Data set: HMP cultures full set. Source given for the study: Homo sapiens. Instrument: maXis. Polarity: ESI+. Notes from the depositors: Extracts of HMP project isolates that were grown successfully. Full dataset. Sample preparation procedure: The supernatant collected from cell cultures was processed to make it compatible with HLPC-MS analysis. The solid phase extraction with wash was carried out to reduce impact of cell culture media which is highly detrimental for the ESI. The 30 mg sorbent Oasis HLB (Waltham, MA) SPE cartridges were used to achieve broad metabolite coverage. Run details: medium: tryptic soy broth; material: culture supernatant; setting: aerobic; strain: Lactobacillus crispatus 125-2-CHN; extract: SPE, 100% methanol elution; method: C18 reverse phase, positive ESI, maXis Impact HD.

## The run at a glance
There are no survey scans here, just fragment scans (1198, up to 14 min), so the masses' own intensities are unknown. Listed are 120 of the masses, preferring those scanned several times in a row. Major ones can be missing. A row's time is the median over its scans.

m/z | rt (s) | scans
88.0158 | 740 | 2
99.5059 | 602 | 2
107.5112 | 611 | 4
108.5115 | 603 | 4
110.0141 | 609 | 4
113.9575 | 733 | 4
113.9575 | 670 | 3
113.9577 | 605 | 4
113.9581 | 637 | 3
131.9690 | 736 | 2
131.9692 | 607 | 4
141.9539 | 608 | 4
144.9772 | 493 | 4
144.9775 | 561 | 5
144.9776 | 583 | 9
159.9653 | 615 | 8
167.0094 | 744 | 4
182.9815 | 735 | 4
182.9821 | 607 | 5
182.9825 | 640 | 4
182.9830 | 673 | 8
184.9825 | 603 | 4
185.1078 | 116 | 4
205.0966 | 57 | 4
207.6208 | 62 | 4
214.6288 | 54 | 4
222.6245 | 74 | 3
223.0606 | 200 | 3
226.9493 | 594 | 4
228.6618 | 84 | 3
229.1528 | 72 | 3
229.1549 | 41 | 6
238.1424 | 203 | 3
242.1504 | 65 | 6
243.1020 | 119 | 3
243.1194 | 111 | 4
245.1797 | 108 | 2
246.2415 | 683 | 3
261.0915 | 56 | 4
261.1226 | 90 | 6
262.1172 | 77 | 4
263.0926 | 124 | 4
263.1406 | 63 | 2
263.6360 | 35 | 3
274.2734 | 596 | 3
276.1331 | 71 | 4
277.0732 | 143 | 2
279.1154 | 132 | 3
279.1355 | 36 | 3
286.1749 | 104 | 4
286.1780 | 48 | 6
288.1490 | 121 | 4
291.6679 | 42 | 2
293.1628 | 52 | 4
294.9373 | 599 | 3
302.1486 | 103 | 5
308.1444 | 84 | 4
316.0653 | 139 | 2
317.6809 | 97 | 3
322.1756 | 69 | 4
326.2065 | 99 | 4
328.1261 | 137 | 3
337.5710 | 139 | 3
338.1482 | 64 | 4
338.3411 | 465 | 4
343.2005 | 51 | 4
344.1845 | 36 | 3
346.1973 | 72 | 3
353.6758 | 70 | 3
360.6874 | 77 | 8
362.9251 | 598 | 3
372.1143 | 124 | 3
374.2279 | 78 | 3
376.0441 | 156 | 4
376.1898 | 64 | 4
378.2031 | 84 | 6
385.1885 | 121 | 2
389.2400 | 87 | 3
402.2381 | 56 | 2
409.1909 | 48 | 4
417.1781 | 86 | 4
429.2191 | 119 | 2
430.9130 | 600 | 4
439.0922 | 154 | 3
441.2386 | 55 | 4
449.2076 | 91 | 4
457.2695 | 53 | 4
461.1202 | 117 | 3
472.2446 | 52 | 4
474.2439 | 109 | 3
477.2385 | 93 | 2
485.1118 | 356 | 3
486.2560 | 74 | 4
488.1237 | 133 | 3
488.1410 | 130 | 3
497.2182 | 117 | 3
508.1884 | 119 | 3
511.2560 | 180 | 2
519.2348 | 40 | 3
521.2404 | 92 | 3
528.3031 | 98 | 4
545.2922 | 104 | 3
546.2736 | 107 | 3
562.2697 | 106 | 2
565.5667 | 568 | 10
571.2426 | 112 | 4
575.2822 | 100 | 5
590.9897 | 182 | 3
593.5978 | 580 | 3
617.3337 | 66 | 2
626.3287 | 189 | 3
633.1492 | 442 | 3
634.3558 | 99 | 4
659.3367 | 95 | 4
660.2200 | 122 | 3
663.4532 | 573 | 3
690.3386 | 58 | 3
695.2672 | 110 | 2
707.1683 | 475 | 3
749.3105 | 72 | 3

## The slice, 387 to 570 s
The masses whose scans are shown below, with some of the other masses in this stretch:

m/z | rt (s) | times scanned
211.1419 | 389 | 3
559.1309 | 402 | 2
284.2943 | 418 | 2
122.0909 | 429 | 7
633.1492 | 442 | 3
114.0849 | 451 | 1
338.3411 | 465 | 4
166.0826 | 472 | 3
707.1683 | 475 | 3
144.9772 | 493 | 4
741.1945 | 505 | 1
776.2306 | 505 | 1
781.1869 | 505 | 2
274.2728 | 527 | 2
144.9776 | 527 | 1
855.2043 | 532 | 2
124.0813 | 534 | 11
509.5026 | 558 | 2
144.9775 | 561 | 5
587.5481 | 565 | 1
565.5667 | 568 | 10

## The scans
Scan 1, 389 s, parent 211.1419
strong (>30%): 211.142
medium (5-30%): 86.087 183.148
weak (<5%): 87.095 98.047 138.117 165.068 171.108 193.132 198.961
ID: Losses from the precursor: H2O to 193.132, CO to 183.148. No confident formula. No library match.

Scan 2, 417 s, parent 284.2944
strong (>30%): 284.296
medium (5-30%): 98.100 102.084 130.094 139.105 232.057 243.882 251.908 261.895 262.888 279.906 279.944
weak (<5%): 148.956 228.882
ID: Ion formula probably C18H38NO+.

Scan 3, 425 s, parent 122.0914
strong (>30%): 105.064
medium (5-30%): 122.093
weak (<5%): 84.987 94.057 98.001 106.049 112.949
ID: Ion formula probably C3H12N3O2+. This scan alone may not settle the call.

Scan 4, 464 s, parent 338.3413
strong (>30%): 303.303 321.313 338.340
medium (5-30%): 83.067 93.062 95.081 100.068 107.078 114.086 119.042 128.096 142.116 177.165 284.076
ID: The ion is C22H44NO+.

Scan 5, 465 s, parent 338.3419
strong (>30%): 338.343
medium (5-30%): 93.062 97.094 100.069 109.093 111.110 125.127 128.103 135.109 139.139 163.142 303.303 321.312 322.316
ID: The ion is C22H44NO+.

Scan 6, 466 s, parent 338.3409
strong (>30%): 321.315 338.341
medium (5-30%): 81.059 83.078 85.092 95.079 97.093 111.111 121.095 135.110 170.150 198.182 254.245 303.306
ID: The ion is C22H44NO+.

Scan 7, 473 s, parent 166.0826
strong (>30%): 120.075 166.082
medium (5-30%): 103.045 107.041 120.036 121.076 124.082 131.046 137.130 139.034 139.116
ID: Formula candidates: C4H12N3O4+ 0.22. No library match.

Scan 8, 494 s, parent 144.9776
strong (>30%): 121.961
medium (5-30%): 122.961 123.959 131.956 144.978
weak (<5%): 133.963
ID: Reads as inorganic or metal-containing ion. This scan alone may not settle the call.

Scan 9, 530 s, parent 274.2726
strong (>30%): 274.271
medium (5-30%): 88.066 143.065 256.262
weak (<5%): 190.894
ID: Ion formula probably C16H36NO2+. This scan alone may not settle the call.

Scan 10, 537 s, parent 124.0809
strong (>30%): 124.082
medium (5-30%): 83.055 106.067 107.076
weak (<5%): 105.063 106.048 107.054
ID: Losses from the precursor: NH3 to 107.054. No confident formula. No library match.

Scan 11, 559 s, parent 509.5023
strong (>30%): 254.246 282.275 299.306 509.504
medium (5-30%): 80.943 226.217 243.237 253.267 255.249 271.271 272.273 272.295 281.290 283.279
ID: The ion is C32H65N2O2+. This scan alone may not settle the call.

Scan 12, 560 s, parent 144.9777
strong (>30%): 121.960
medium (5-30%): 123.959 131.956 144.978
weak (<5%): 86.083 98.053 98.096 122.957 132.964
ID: Reads as inorganic or metal-containing ion.

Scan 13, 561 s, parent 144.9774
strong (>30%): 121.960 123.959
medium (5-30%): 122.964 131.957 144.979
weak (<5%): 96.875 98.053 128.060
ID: Reads as inorganic or metal-containing ion. This scan alone may not settle the call.

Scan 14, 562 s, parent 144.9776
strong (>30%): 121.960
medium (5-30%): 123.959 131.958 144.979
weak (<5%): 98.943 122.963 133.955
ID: Reads as inorganic or metal-containing ion. This scan alone may not settle the call.

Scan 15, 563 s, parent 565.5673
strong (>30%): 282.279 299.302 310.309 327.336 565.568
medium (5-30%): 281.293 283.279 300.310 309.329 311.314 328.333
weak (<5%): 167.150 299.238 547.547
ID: Likely N-[2-(hexadecanoylamino)ethyl]octadecanamide, CCCCCCCCCCCCCCCCCC(=O)NCCNC(=O)CCCCCCCCCCCCCCC or a close isomer (C36H72N2O2, [M+H]+).
Peak formulas, by exact mass:
- 281.293 = C18H37N2+
- 282.279 = C18H36NO+
- 310.309 = C20H40NO+
- 327.336 = C20H43N2O+
- 565.568 = precursor

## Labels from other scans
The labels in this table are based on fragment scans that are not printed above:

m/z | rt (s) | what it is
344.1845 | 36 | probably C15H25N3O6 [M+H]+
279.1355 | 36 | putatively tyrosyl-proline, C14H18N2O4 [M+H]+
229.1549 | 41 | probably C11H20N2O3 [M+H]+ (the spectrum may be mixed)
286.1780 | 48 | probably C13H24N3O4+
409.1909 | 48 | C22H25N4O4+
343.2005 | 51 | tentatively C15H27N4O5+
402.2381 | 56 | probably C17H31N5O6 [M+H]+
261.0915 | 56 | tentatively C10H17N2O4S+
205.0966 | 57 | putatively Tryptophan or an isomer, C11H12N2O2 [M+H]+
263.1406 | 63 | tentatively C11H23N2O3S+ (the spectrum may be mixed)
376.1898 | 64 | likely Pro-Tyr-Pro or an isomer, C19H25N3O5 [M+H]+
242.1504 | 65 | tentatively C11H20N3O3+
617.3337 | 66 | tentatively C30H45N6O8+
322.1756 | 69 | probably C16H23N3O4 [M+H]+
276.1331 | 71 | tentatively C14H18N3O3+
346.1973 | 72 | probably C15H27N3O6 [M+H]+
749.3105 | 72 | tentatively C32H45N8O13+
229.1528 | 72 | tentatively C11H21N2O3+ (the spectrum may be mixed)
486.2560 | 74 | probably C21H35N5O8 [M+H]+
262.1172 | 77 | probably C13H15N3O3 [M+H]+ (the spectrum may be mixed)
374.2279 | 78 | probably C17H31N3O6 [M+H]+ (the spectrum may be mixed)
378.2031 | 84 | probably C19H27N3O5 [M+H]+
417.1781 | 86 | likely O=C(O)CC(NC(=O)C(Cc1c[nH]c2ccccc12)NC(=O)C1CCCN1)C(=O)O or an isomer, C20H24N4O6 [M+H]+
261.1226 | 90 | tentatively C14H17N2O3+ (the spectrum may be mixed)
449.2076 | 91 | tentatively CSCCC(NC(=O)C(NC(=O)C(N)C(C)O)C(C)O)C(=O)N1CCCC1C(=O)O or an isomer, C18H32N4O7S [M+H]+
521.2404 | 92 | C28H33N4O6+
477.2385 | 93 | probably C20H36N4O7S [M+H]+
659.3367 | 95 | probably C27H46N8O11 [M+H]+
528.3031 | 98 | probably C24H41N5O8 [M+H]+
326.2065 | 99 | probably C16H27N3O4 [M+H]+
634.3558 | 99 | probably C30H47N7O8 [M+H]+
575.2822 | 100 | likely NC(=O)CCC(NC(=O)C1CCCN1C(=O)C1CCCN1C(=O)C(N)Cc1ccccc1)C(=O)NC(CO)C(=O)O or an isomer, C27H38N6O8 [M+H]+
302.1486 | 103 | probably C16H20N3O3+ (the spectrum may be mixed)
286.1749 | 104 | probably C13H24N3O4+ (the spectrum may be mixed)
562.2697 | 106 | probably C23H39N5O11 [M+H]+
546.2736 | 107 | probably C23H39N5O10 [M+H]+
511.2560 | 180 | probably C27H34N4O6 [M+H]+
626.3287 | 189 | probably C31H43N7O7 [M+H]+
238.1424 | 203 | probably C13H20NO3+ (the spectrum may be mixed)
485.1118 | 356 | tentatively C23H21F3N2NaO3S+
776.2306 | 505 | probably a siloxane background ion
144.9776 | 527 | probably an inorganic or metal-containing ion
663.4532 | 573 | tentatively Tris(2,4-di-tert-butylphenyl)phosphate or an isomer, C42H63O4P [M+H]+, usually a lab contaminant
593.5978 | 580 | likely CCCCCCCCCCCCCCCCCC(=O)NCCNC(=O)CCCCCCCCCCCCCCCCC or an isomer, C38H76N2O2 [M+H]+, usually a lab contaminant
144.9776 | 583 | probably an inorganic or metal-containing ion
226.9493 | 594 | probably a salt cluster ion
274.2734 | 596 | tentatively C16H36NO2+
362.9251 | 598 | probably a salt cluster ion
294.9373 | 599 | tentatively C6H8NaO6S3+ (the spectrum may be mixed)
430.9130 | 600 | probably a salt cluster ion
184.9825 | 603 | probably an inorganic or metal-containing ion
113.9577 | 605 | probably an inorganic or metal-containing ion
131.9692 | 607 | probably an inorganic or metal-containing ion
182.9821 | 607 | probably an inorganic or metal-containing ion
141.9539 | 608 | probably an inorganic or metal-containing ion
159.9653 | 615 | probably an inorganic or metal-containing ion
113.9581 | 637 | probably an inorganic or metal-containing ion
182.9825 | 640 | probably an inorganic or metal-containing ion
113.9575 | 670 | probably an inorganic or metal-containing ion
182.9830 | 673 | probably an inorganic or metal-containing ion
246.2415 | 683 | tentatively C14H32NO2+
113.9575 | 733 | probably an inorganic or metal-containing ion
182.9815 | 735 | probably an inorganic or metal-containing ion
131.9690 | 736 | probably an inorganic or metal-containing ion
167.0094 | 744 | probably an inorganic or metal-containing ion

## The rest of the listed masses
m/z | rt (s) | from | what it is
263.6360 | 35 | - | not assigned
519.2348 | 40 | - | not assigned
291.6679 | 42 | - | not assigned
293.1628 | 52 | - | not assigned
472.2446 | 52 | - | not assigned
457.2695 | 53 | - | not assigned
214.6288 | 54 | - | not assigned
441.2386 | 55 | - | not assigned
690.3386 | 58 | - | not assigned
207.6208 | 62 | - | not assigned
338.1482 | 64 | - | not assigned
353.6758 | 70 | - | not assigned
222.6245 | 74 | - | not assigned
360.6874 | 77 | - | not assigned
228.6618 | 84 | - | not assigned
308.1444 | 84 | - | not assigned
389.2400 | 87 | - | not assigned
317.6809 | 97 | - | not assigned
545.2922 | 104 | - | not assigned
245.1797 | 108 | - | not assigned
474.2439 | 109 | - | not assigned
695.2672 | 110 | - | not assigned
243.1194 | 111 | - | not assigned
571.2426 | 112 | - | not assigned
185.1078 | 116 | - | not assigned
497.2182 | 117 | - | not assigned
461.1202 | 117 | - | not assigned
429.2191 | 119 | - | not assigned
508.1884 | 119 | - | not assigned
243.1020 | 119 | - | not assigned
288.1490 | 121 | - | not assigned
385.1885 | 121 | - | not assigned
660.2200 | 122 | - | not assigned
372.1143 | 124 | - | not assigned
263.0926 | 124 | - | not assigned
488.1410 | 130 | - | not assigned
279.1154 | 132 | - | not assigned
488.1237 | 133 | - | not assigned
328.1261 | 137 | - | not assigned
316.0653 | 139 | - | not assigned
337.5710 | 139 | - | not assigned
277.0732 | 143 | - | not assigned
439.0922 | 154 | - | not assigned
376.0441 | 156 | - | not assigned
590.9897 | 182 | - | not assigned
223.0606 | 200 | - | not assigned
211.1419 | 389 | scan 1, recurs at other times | not assigned (perhaps background, or a peak's tail)
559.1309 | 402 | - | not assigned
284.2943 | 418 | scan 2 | tentatively C18H38NO+
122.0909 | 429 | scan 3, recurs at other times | tentatively C3H12N3O2+ (perhaps background, or a peak's tail)
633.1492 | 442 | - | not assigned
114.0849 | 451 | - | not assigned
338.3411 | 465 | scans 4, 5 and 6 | probably C22H44NO+
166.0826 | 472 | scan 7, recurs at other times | not assigned (perhaps background, or a peak's tail)
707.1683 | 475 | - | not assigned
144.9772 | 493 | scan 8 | probably an inorganic or metal-containing ion
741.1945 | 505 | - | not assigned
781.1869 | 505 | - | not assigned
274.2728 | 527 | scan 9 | tentatively C16H36NO2+
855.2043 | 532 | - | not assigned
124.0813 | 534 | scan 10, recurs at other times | not assigned (perhaps background, or a peak's tail)
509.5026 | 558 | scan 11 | probably C32H65N2O2+
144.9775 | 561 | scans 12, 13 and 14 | probably an inorganic or metal-containing ion
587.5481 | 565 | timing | probably [M+Na]+ of the molecule that gives 565.5667 (likely N-[2-(hexadecanoylamino)ethyl]octadecanamide or an isomer), usually a lab contaminant
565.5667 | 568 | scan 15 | likely N-[2-(hexadecanoylamino)ethyl]octadecanamide or an isomer, C36H72N2O2 [M+H]+, usually a lab contaminant
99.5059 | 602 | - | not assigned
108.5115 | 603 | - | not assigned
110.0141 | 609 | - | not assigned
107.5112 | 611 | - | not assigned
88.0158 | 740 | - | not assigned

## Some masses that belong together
- At 568 s, 2 masses probably come from one molecule, likely N-[2-(hexadecanoylamino)ethyl]octadecanamide or an isomer (C36H72N2O2), usually a lab contaminant: 565.5667 [M+H]+ and 587.5481 [M+Na]+.